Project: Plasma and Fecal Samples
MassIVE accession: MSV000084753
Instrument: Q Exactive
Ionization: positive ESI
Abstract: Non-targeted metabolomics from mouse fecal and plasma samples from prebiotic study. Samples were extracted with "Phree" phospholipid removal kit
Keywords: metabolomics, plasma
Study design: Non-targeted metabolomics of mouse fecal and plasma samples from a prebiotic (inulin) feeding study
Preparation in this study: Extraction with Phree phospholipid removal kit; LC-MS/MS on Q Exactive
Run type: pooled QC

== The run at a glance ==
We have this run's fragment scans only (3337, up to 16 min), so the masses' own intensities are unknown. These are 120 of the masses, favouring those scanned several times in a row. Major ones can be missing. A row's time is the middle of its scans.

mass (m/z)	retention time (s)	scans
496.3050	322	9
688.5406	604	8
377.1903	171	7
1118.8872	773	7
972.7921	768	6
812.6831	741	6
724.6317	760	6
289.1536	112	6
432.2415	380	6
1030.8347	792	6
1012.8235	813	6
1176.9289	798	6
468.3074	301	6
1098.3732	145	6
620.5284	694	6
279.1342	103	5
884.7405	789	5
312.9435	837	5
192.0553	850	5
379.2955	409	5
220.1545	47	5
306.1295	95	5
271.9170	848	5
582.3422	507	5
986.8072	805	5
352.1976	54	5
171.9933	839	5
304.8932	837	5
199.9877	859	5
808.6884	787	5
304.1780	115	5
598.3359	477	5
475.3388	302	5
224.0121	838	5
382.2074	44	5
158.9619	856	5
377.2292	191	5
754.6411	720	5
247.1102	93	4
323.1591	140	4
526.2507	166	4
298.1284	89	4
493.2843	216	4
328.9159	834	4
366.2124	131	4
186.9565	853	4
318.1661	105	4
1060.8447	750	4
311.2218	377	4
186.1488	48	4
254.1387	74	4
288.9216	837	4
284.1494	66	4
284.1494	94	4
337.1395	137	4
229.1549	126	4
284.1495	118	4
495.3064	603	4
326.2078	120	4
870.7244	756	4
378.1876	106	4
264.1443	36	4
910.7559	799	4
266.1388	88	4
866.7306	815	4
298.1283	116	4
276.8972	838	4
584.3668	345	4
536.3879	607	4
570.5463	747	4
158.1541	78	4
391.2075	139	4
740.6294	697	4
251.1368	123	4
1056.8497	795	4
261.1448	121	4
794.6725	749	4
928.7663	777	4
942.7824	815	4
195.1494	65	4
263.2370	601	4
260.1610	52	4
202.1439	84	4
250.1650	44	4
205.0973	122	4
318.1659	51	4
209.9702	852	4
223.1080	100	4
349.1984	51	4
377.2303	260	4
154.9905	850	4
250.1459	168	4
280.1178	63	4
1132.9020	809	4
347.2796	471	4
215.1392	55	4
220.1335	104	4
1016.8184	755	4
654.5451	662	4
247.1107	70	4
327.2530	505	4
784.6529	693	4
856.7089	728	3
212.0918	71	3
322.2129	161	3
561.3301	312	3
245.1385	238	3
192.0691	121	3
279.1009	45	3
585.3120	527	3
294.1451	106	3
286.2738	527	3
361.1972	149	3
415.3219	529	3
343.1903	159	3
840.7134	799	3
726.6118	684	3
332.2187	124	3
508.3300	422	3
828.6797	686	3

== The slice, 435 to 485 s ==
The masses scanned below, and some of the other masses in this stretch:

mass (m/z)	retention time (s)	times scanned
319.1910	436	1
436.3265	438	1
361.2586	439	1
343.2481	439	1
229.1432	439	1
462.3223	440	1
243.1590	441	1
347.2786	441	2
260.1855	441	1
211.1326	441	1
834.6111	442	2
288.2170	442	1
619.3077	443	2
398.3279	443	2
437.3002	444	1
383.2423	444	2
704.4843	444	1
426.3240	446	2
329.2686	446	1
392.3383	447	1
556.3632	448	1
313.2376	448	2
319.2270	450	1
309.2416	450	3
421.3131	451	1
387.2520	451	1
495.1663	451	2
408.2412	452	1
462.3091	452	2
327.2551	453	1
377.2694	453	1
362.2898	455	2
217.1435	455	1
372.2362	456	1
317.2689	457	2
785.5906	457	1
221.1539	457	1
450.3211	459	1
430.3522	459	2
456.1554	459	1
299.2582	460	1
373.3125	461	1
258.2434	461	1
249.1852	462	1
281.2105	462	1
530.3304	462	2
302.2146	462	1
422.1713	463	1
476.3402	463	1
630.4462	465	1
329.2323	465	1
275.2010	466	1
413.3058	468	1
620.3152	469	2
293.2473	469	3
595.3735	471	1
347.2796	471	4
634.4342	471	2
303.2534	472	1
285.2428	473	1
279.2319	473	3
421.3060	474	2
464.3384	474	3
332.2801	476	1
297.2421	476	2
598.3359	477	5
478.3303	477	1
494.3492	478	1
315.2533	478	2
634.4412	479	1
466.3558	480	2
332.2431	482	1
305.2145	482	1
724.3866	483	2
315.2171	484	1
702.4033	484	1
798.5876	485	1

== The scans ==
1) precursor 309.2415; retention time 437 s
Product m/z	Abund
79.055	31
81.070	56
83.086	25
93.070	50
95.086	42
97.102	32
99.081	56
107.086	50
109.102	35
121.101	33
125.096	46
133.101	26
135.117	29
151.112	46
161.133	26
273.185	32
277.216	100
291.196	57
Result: Likely the lipid FA 18:3;O methyl ester (C19H32O3, [M+H]+). Estimated probability 0.72.
Assigned peaks:
  79.055: C6H7+
  81.070: C6H9+
  83.086: C6H11+
  93.070: C7H9+
  95.086: C7H11+
  97.102: C7H13+
  99.081: C6H11O+
  107.086: C8H11+
  109.102: C8H13+
  121.101: C9H13+
  125.096: C8H13O+
  133.101: C10H13+
  135.117: C10H15+
  151.112: C10H15O+
  161.133: C12H17+
  277.216: C18H29O2+ (loss of CH4O)

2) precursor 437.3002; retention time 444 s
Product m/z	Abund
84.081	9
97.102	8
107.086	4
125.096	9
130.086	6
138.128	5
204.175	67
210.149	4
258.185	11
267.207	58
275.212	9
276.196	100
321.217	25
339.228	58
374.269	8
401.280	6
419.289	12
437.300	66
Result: Best ion formula, uncertain: C24H41N2O5+. Estimated probability 0.64.
Assigned peaks:
  84.081: C5H10N+
  97.102: C7H13+
  125.096: C8H13O+
  130.086: C6H12NO2+
  138.128: C9H16N+
  204.175: C14H22N+
  258.185: C17H24NO+
  267.207: C15H27N2O2+
  275.212: C17H27N2O+
  276.196: C17H26NO2+
  321.217: C18H29N2O3+
  339.228: C18H31N2O4+ (loss of C6H10O)
  374.269: C23H36NO3+ (loss of CH5NO2)
  401.280: C24H37N2O3+ (loss of 2 H2O)
  419.289: C24H39N2O4+ (loss of H2O)
  437.300: precursor

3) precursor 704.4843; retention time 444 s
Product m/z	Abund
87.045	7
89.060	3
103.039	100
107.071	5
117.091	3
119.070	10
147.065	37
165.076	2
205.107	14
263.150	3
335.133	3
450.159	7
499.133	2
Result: Fragments with one fitting formula: 119.070 C5H11O3+, 103.039 C4H7O3+, 87.045 C4H7O2+. Candidate ion formulas, none certain: C37H71NO9P+, score 0.35; C39H66N3O8+, score 0.15. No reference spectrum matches.

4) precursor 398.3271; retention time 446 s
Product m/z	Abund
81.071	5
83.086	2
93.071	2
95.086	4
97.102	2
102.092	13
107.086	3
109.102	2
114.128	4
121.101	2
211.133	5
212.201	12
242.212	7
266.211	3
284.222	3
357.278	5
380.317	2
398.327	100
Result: Best ion formula, uncertain: C23H44NO4+. Estimated probability 0.57.
Assigned peaks:
  81.071: C6H9+
  83.086: C6H11+
  93.071: C7H9+
  95.086: C7H11+
  97.102: C7H13+
  102.092: C5H12NO+
  107.086: C8H11+
  109.102: C8H13+
  114.128: C7H16N+
  121.101: C9H13+
  211.133: C12H19O3+
  212.201: C13H26NO+
  242.212: C14H28NO2+
  266.211: C16H28NO2+
  284.222: C16H30NO3+
  380.317: C23H42NO3+ (loss of H2O)
  398.327: precursor

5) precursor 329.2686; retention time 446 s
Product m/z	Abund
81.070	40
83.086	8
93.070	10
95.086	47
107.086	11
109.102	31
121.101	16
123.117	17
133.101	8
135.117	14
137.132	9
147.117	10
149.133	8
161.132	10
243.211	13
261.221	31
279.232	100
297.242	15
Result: Likely formula C19H36O4 ([M+H]+, ion C19H37O4+). Estimated probability 0.87.
Assigned peaks:
  81.070: C6H9+
  83.086: C6H11+
  93.070: C7H9+
  95.086: C7H11+
  107.086: C8H11+
  109.102: C8H13+
  121.101: C9H13+
  123.117: C9H15+
  133.101: C10H13+
  135.117: C10H15+
  137.132: C10H17+
  147.117: C11H15+
  149.133: C11H17+
  161.132: C12H17+
  243.211: C18H27+
  261.221: C18H29O+
  279.232: C18H31O2+
  297.242: C18H33O3+ (loss of CH4O)

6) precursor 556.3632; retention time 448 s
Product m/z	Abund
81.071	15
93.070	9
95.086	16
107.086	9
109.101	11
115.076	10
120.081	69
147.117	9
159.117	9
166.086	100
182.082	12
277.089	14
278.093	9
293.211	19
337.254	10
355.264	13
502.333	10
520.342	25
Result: Likely formula C33H49NO6 ([M+H]+, ion C33H50NO6+). Estimated probability 0.94. Likely class: Steroids and steroid derivatives.
Assigned peaks:
  81.071: C6H9+
  93.070: C7H9+
  95.086: C7H11+
  107.086: C8H11+
  109.101: C8H13+
  115.076: C6H11O2+
  120.081: C8H10N+
  147.117: C11H15+
  159.117: C12H15+
  166.086: C9H12NO2+
  182.082: C9H12NO3+
  293.211: C18H29O3+
  337.254: C24H33O+
  355.264: C24H35O2+
  502.333: C33H44NO3+ (loss of 3 H2O)
  520.342: C33H46NO4+ (loss of 2 H2O)
Structure candidates for C33H49NO6 [M+H]+, most likely first:
  Tyr-HDCA, CC(CCC(=O)NC(Cc1ccc(O)cc1)C(=O)O)C1CCC2C3CC(O)C4CC(O)CCC4(C)C3CCC12C (in silico) (0.18)
  Tyr-DCA, CC(CCC(=O)NC(Cc1ccc(O)cc1)C(=O)O)C1CCC2C3CCC4CC(O)CCC4(C)C3CC(O)C12C (0.03)
  none of these (0.79)

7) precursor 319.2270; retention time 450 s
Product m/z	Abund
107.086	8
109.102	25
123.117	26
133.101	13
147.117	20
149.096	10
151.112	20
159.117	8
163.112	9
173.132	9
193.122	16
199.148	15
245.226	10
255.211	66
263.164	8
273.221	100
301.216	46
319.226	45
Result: The ion is C20H31O3+. Estimated probability 1.00. Likely class: Prenol lipids.
Assigned peaks:
  107.086: C8H11+
  109.102: C8H13+
  123.117: C9H15+
  133.101: C10H13+
  147.117: C11H15+
  149.096: C10H13O+
  151.112: C10H15O+
  159.117: C12H15+
  163.112: C11H15O+
  173.132: C13H17+
  193.122: C12H17O2+
  199.148: C15H19+
  245.226: C18H29+ (loss of C2H2O3)
  255.211: C19H27+ (loss of CH2O2 + H2O)
  263.164: C16H23O3+ (loss of C4H8)
  273.221: C19H29O+ (loss of CH2O2)
  301.216: C20H29O2+ (loss of H2O)
  319.226: precursor

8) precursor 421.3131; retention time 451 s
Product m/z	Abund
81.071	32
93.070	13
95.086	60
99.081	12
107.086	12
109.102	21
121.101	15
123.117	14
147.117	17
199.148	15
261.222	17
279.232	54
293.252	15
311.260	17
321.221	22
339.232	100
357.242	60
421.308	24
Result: Fragments with one fitting formula: 147.117 C11H15+, 123.117 C9H15+, 121.101 C9H13+, 109.102 C8H13+, 107.086 C8H11+, 99.081 C6H11O+, 95.086 C7H11+, 93.070 C7H9+, 81.071 C6H9+. No confident formula. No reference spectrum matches.

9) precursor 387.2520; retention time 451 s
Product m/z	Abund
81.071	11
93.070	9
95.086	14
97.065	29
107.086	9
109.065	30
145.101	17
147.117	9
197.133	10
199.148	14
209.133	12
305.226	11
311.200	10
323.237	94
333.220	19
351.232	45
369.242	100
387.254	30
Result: The ion is C24H35O4+. Estimated probability 1.00. Likely class: Steroids and steroid derivatives.
Assigned peaks:
  81.071: C6H9+
  93.070: C7H9+
  95.086: C7H11+
  97.065: C6H9O+
  107.086: C8H11+
  109.065: C7H9O+
  145.101: C11H13+
  147.117: C11H15+
  197.133: C15H17+
  199.148: C15H19+
  209.133: C16H17+
  305.226: C23H29+
  311.200: C21H27O2+ (loss of C3H8O2)
  323.237: C23H31O+ (loss of CH2O2 + H2O)
  333.220: C24H29O+ (loss of 3 H2O)
  351.232: C24H31O2+ (loss of 2 H2O)
  369.242: C24H33O3+ (loss of H2O)
  387.254: precursor

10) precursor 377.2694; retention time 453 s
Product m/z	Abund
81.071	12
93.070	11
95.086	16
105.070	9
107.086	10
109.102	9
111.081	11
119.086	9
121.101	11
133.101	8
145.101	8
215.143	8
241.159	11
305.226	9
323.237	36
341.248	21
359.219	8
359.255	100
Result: The ion is C23H37O4+. Estimated probability 1.00.
Assigned peaks:
  81.071: C6H9+
  93.070: C7H9+
  95.086: C7H11+
  105.070: C8H9+
  107.086: C8H11+
  109.102: C8H13+
  111.081: C7H11O+
  119.086: C9H11+
  121.101: C9H13+
  133.101: C10H13+
  145.101: C11H13+
  215.143: C15H19O+
  305.226: C23H29+
  323.237: C23H31O+ (loss of 3 H2O)
  341.248: C23H33O2+ (loss of 2 H2O)

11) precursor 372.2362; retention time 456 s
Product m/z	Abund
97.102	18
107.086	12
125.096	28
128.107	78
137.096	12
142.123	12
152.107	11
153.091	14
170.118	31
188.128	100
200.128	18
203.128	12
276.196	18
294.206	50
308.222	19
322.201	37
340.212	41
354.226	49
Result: Likely formula C19H33NO6 ([M+H]+, ion C19H34NO6+). Estimated probability 0.94.
Assigned peaks:
  97.102: C7H13+
  107.086: C8H11+
  125.096: C8H13O+
  128.107: C7H14NO+
  137.096: C9H13O+
  142.123: C8H16NO+
  152.107: C9H14NO+
  153.091: C9H13O2+
  170.118: C9H16NO2+
  188.128: C9H18NO3+
  200.128: C10H18NO3+
  203.128: C10H19O4+
  276.196: C17H26NO2+
  294.206: C17H28NO3+ (loss of C2H6O3)
  308.222: C18H30NO3+ (loss of CH2O2 + H2O)
  322.201: C18H28NO4+
  340.212: C18H30NO5+ (loss of CH4O)

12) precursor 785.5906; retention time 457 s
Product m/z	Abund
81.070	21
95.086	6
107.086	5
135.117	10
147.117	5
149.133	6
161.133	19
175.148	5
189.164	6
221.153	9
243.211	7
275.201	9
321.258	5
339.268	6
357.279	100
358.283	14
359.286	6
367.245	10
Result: The ion is C48H81O8+. Estimated probability 1.00. Likely class: Steroids and steroid derivatives.
Assigned peaks:
  81.070: C6H9+
  95.086: C7H11+
  107.086: C8H11+
  135.117: C10H15+
  147.117: C11H15+
  149.133: C11H17+
  161.133: C12H17+
  175.148: C13H19+
  189.164: C14H21+
  221.153: C14H21O2+
  243.211: C18H27+
  275.201: C18H27O2+
  321.258: C24H33+
  339.268: C24H35O+
  357.279: C24H37O2+

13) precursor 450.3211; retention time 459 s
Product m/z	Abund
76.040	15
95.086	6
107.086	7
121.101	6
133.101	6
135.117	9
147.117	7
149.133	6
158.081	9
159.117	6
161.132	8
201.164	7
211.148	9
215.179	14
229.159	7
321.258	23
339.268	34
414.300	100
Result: [M+H]+ of C26H43NO5: Glycoursodeoxycholic acid, CC(CCC(=O)NCC(=O)O)C1CCC2C3C(O)CC4CC(O)CCC4(C)C3CCC12C, or an isomer much like it. Estimated probability 0.98. Likely class: Steroids and steroid derivatives.
Assigned peaks:
  76.040: C2H6NO2+
  95.086: C7H11+
  107.086: C8H11+
  121.101: C9H13+
  133.101: C10H13+
  135.117: C10H15+
  147.117: C11H15+
  149.133: C11H17+
  158.081: C7H12NO3+
  159.117: C12H15+
  161.132: C12H17+
  201.164: C15H21+
  211.148: C16H19+
  215.179: C16H23+
  229.159: C16H21O+
  321.258: C24H33+
  339.268: C24H35O+
  414.300: C26H40NO3+ (loss of 2 H2O)

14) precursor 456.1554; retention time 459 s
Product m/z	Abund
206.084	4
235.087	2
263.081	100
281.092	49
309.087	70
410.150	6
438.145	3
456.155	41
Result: Likely formula C26H21N3O5 ([M+H]+, ion C26H22N3O5+). Estimated probability 0.96.
Assigned peaks:
  263.081: C16H11N2O2+
  281.092: C16H13N2O3+
  309.087: C17H13N2O4+
  410.150: C25H20N3O3+ (loss of CH2O2)
  456.155: precursor
Structure candidates for C26H21N3O5 [M+H]+, most likely first:
  O=C(NC(Cc1ccccc1)C(=O)O)c1cc2c([nH]c3ccccc32)c(-c2ccc(CO)o2)n1 (in silico) (0.20)
  none of these (0.80)

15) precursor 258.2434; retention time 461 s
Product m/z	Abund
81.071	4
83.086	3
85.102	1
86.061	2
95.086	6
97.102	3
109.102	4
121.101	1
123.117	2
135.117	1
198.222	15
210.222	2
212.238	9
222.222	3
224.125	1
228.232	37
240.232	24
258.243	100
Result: Likely formula C15H31NO2 ([M+H]+, ion C15H32NO2+). Estimated probability 0.85.
Assigned peaks:
  81.071: C6H9+
  83.086: C6H11+
  86.061: C4H8NO+
  95.086: C7H11+
  97.102: C7H13+
  109.102: C8H13+
  123.117: C9H15+
  198.222: C13H28N+ (loss of C2H4O2)
  210.222: C14H28N+ (loss of CH4O2)
  212.238: C14H30N+ (loss of CH2O2)
  222.222: C15H28N+ (loss of 2 H2O)
  228.232: C14H30NO+ (loss of CH2O)
  240.232: C15H30NO+ (loss of H2O)
  258.243: precursor

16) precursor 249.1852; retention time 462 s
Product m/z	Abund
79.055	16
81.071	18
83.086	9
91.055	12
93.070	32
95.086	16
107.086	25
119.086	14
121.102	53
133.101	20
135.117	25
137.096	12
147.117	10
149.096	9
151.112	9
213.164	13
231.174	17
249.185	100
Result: The ion is C16H25O2+. Estimated probability 1.00.
Assigned peaks:
  79.055: C6H7+
  81.071: C6H9+
  83.086: C6H11+
  91.055: C7H7+
  93.070: C7H9+
  95.086: C7H11+
  107.086: C8H11+
  119.086: C9H11+
  121.102: C9H13+
  133.101: C10H13+
  135.117: C10H15+
  137.096: C9H13O+
  147.117: C11H15+
  149.096: C10H13O+
  151.112: C10H15O+ (loss of C6H10O)
  213.164: C16H21+ (loss of 2 H2O)
  231.174: C16H23O+ (loss of H2O)
  249.185: precursor

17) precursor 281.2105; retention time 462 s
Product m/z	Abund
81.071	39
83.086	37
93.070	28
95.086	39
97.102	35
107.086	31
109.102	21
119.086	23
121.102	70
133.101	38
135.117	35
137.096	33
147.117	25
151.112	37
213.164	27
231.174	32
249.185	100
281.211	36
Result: The ion is C17H29O3+. Estimated probability 1.00.
Assigned peaks:
  81.071: C6H9+
  83.086: C6H11+
  93.070: C7H9+
  95.086: C7H11+
  97.102: C7H13+
  107.086: C8H11+
  109.102: C8H13+
  119.086: C9H11+
  121.102: C9H13+
  133.101: C10H13+
  135.117: C10H15+
  137.096: C9H13O+
  147.117: C11H15+
  151.112: C10H15O+
  213.164: C16H21+
  231.174: C16H23O+
  249.185: C16H25O2+ (loss of CH4O)
  281.211: precursor

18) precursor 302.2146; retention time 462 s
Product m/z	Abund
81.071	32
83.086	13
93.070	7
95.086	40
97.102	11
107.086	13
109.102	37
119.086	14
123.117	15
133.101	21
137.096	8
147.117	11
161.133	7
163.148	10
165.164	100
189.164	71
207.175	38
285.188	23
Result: The ion is C16H32NO2S+. Estimated probability 0.97.
Assigned peaks:
  81.071: C6H9+
  83.086: C6H11+
  93.070: C7H9+
  95.086: C7H11+
  97.102: C7H13+
  107.086: C8H11+
  109.102: C8H13+
  119.086: C9H11+
  123.117: C9H15+
  133.101: C10H13+
  137.096: C9H13O+
  147.117: C11H15+
  161.133: C12H17+
  163.148: C12H19+
  165.164: C12H21+
  189.164: C14H21+
  207.175: C14H23O+
  285.188: C16H29O2S+ (loss of NH3)

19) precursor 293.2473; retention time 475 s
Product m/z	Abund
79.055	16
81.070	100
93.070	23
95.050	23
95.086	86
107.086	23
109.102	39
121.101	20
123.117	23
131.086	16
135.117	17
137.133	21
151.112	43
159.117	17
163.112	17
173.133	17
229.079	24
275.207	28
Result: The ion is C19H33O2+. Estimated probability 1.00. Likely class: Fatty Acyls.
Assigned peaks:
  79.055: C6H7+
  81.070: C6H9+
  93.070: C7H9+
  95.050: C6H7O+
  95.086: C7H11+
  107.086: C8H11+
  109.102: C8H13+
  121.101: C9H13+
  123.117: C9H15+
  131.086: C10H11+
  135.117: C10H15+
  137.133: C10H17+
  151.112: C10H15O+
  159.117: C12H15+
  163.112: C11H15O+

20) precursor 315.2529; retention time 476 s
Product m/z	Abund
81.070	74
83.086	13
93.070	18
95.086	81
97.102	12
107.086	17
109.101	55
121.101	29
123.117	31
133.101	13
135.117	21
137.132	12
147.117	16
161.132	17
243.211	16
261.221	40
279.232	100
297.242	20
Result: Likely formula C18H34O4 ([M+H]+, ion C18H35O4+). Estimated probability 0.82.
Assigned peaks:
  81.070: C6H9+
  83.086: C6H11+
  93.070: C7H9+
  95.086: C7H11+
  97.102: C7H13+
  107.086: C8H11+
  109.101: C8H13+
  121.101: C9H13+
  123.117: C9H15+
  133.101: C10H13+
  135.117: C10H15+
  137.132: C10H17+
  147.117: C11H15+
  161.132: C12H17+
  243.211: C18H27+
  261.221: C18H29O+ (loss of 3 H2O)
  279.232: C18H31O2+ (loss of 2 H2O)
  297.242: C18H33O3+ (loss of H2O)
Structure candidates for C18H34O4 [M+H]+, most likely first:
  18-hydroxy-(9,10)-epoxy-octadecanoate, O=C(O)CCCCCCCC1OC1CCCCCCCCO (0.10)
  none of these (0.90)

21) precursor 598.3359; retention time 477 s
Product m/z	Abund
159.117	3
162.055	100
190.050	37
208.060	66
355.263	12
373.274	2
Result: Candidate ion formulas, none certain: C27H53NO11P+, score 0.56; C32H49NNaO8+, score 0.31; C34H48NO8+, score 0.13. If right, neutral C27H52NO11P, [M+H]+. If C27H53NO11P+: assigned ions: 355.263 C24H35O2+, 208.060 C10H10NO4+, 190.050 C10H8NO3+, 162.055 C9H8NO2+. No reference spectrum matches.

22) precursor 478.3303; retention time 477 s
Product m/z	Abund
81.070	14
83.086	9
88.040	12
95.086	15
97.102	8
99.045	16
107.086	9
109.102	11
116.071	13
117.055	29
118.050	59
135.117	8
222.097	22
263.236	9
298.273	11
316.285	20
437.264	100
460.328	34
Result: Fragments with one fitting formula: 135.117 C10H15+, 118.050 C4H8NO3+, 117.055 C5H9O3+, 116.071 C5H10NO2+, 109.102 C8H13+, 107.086 C8H11+, 99.045 C5H7O2+, 97.102 C7H13+, 95.086 C7H11+, 88.040 C3H6NO2+, 83.086 C6H11+, 81.070 C6H9+. No confident formula. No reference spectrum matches.

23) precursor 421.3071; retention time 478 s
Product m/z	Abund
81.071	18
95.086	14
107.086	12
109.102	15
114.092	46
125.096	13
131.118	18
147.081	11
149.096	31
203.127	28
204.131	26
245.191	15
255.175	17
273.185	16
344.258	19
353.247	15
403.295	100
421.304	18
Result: Best ion formula, uncertain: C24H41N2O4+. Estimated probability 0.72.
Assigned peaks:
  81.071: C6H9+
  95.086: C7H11+
  107.086: C8H11+
  109.102: C8H13+
  114.092: C6H12NO+
  125.096: C8H13O+
  131.118: C6H15N2O+
  147.081: C10H11O+
  149.096: C10H13O+
  203.127: C10H19O4+
  245.191: C17H25O+
  273.185: C18H25O2+
  344.258: C22H34NO2+ (loss of C2H7NO2)
  403.295: C24H39N2O3+ (loss of H2O)
  421.304: precursor

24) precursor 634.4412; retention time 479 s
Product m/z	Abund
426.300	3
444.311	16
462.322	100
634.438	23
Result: Candidate ion formulas, none certain: C35H60N3O7+, score 0.10. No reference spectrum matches.

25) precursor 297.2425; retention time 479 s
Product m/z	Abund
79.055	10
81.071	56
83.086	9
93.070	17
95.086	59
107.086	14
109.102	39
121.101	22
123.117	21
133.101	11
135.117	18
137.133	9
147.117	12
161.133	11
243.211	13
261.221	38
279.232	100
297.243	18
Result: The ion is C18H33O3+. May be an in-source fragment. Estimated probability 1.00.
Assigned peaks:
  79.055: C6H7+
  81.071: C6H9+
  83.086: C6H11+
  93.070: C7H9+
  95.086: C7H11+
  107.086: C8H11+
  109.102: C8H13+
  121.101: C9H13+
  123.117: C9H15+
  133.101: C10H13+
  135.117: C10H15+
  137.133: C10H17+
  147.117: C11H15+
  161.133: C12H17+
  243.211: C18H27+ (loss of 3 H2O)
  261.221: C18H29O+ (loss of 2 H2O)
  279.232: C18H31O2+ (loss of H2O)
  297.243: precursor

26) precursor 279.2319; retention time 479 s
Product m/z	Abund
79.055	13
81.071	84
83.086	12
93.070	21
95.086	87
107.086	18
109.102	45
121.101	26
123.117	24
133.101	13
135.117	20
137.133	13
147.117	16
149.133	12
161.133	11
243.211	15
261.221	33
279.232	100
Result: The ion is C18H31O2+. Estimated probability 1.00. Likely class: Fatty Acyls.
Assigned peaks:
  79.055: C6H7+
  81.071: C6H9+
  83.086: C6H11+
  93.070: C7H9+
  95.086: C7H11+
  107.086: C8H11+
  109.102: C8H13+
  121.101: C9H13+
  123.117: C9H15+
  133.101: C10H13+
  135.117: C10H15+
  137.133: C10H17+
  147.117: C11H15+
  149.133: C11H17+
  161.133: C12H17+
  243.211: C18H27+ (loss of 2 H2O)
  261.221: C18H29O+ (loss of H2O)
  279.232: precursor

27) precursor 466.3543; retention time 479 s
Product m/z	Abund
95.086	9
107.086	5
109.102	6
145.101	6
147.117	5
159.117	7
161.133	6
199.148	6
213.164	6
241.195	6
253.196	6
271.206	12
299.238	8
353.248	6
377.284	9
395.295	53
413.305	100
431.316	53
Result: Level 3: related to the [M+NH4]+ ion of trihydroxycholestanoic acid, CC(CCCC(C)C1CCC2C3C(O)CC4CC(O)CCC4(C)C3CC(O)C12C)C(=O)O, with -H2 (-2.0157 Da). Ion C27H48NO5+, neutral C27H44O5. Most simply two fewer hydrogens (one more ring or double bond), position undetermined. The link is tentative.
Assigned peaks:
  95.086: C7H11+
  107.086: C8H11+
  109.102: C8H13+
  145.101: C11H13+
  147.117: C11H15+
  159.117: C12H15+
  161.133: C12H17+
  199.148: C15H19+
  213.164: C16H21+
  241.195: C18H25+
  253.196: C19H25+
  377.284: C27H37O+
  395.295: C27H39O2+
  413.305: C27H41O3+ (loss of 2 H2O + NH3)
  431.316: C27H43O4+ (loss of H2O + NH3)

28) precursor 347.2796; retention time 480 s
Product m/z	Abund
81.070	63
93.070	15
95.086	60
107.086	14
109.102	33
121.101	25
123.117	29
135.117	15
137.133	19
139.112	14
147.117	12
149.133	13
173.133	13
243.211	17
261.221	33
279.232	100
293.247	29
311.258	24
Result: Likely formula C19H38O5 ([M+H]+, ion C19H39O5+). Estimated probability 0.98. Likely class: Fatty Acyls.
Assigned peaks:
  81.070: C6H9+
  93.070: C7H9+
  95.086: C7H11+
  107.086: C8H11+
  109.102: C8H13+
  121.101: C9H13+
  123.117: C9H15+
  135.117: C10H15+
  137.133: C10H17+
  139.112: C9H15O+
  147.117: C11H15+
  149.133: C11H17+
  173.133: C13H17+
  243.211: C18H27+
  261.221: C18H29O+
  279.232: C18H31O2+
  293.247: C19H33O2+ (loss of 3 H2O)
  311.258: C19H35O3+ (loss of 2 H2O)
Structure candidates for C19H38O5 [M+H]+, most likely first:
  methyl 9,10,18-trihydroxyoctadecanoate, COC(=O)CCCCCCCC(O)C(O)CCCCCCCCO (0.04)
  9,18-dihydroxy-10-methoxyoctadecanoic acid, COC(CCCCCCCCO)C(O)CCCCCCCC(=O)O (0.04)
  10,18-dihydroxy-9-methoxyoctadecanoic acid, COC(CCCCCCCC(=O)O)C(O)CCCCCCCCO (0.04)
  none of these (0.88)

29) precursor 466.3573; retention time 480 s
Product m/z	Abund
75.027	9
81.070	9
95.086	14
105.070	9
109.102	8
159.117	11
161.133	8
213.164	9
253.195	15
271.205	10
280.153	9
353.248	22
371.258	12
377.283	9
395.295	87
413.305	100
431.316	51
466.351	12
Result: Fragments with one fitting formula: 161.133 C12H17+, 159.117 C12H15+, 109.102 C8H13+, 105.070 C8H9+, 95.086 C7H11+, 81.070 C6H9+. No confident formula. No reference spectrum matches.

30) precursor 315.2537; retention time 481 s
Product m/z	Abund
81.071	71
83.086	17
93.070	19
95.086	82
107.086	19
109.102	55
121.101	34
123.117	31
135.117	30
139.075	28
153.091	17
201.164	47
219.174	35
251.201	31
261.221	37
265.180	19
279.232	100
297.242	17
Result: Likely formula C18H34O4 ([M+H]+, ion C18H35O4+). Estimated probability 0.79.
Assigned peaks:
  81.071: C6H9+
  83.086: C6H11+
  93.070: C7H9+
  95.086: C7H11+
  107.086: C8H11+
  109.102: C8H13+
  121.101: C9H13+
  123.117: C9H15+
  135.117: C10H15+
  139.075: C8H11O2+
  153.091: C9H13O2+
  201.164: C15H21+
  219.174: C15H23O+
  251.201: C16H27O2+
  261.221: C18H29O+ (loss of 3 H2O)
  279.232: C18H31O2+ (loss of 2 H2O)
  297.242: C18H33O3+ (loss of H2O)
Structure candidates for C18H34O4 [M+H]+, most likely first:
  18-hydroxy-(9,10)-epoxy-octadecanoate, O=C(O)CCCCCCCC1OC1CCCCCCCCO (0.10)
  none of these (0.90)

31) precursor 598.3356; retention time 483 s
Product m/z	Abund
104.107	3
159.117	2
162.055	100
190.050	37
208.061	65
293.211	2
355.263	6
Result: Candidate ion formulas, none certain: C27H53NO11P+, score 0.57; C34H48NO8+, score 0.11. If right, neutral C27H52NO11P, [M+H]+. If C27H53NO11P+: fragment formulas: 208.061 C10H10NO4+, 190.050 C10H8NO3+, 162.055 C9H8NO2+. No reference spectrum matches.

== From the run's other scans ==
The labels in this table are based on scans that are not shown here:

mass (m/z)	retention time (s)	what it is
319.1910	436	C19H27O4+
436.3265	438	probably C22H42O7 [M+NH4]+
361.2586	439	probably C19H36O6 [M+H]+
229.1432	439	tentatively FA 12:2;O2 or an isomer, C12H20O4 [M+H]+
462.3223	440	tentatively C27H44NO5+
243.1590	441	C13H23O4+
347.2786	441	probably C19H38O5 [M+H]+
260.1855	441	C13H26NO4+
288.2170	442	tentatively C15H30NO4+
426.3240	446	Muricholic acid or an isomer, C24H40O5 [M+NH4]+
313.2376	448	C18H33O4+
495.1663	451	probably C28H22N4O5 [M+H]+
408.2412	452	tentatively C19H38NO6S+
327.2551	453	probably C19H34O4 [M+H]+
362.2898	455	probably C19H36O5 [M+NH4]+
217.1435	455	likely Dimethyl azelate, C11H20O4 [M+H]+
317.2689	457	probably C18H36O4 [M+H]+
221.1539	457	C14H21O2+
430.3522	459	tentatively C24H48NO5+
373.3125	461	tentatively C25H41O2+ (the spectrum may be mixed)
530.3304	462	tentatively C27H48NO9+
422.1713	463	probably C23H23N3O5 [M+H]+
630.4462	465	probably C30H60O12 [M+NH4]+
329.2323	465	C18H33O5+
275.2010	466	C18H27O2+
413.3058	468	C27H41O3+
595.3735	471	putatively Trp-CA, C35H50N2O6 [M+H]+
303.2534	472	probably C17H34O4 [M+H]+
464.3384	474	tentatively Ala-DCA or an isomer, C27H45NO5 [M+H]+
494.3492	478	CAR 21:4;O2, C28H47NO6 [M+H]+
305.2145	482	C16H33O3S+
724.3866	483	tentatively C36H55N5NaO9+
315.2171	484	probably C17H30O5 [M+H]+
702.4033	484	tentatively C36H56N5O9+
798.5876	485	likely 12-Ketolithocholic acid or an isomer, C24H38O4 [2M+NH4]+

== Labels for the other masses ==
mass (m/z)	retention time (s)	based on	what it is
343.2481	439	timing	probably [M+H-H2O]+ of the molecule that gives 361.2586 (C19H36O6)
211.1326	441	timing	probably [M+H-H2O]+ of the molecule that gives 229.1432 (tentatively FA 12:2;O2 or an isomer)
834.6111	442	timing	probably [2M+NH4]+ of the molecule that gives 426.3240 (Muricholic acid or an isomer)
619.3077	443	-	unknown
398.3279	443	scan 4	tentatively C23H44NO4+
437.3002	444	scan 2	tentatively C24H41N2O5+
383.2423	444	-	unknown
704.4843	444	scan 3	unknown
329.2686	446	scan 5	probably C19H36O4 [M+H]+
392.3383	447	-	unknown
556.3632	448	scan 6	probably C33H49NO6 [M+H]+
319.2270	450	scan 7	C20H31O3+
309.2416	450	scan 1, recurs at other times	likely FA 18:3;O methyl ester, C19H32O3 [M+H]+ (perhaps background, or a peak's tail)
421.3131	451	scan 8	unknown
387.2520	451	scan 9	C24H35O4+
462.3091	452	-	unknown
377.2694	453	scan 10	C23H37O4+
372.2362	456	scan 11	probably C19H33NO6 [M+H]+
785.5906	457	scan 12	C48H81O8+
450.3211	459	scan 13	Glycoursodeoxycholic acid or an isomer, C26H43NO5 [M+H]+
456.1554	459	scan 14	probably C26H21N3O5 [M+H]+
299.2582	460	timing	probably [M+H-H2O]+ of the molecule that gives 317.2689 (C18H36O4)
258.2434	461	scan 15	probably C15H31NO2 [M+H]+
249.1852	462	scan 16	C16H25O2+
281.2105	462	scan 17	C17H29O3+
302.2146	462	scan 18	C16H32NO2S+
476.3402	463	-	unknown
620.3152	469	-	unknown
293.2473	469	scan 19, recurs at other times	C19H33O2+ (perhaps background, or a peak's tail)
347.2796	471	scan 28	probably C19H38O5 [M+H]+
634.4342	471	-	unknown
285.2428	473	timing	probably [M+H-H2O]+ of the molecule that gives 303.2534 (C17H34O4)
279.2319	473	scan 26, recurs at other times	C18H31O2+ (perhaps background, or a peak's tail)
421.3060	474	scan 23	tentatively C24H41N2O4+
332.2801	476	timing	probably [M+NH4]+ of the molecule that gives 315.2533 (C18H34O4)
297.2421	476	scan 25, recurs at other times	C18H33O3+ (perhaps background, or a peak's tail)
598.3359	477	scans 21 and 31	unknown
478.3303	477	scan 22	unknown
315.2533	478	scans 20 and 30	probably C18H34O4 [M+H]+
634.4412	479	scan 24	unknown
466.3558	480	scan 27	probably C27H44O5 [M+NH4]+
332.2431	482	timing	probably [M+NH4]+ of the molecule that gives 315.2171 (C17H30O5)

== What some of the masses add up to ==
- At 439 s, 2 masses probably come from one molecule, C19H36O6: 361.2586 [M+H]+ and 343.2481 [M+H-H2O]+.
- At 439 s, 2 masses probably come from one molecule, tentatively FA 12:2;O2 or an isomer (C12H20O4): 229.1432 [M+H]+ and 211.1326 [M+H-H2O]+.
- At 446 s, 2 masses probably come from one molecule, Muricholic acid or an isomer (C24H40O5): 426.3240 [M+NH4]+ and 834.6111 [2M+NH4]+.
- At 457 s, 2 masses probably come from one molecule, C18H36O4: 317.2689 [M+H]+ and 299.2582 [M+H-H2O]+.
- At 472 s, 2 masses probably come from one molecule, C17H34O4: 303.2534 [M+H]+ and 285.2428 [M+H-H2O]+.
- At 478 s, 2 masses probably come from one molecule, C18H34O4: 315.2533 [M+H]+ and 332.2801 [M+NH4]+.
- At 484 s, 2 masses probably come from one molecule, C17H30O5: 315.2171 [M+H]+ and 332.2431 [M+NH4]+.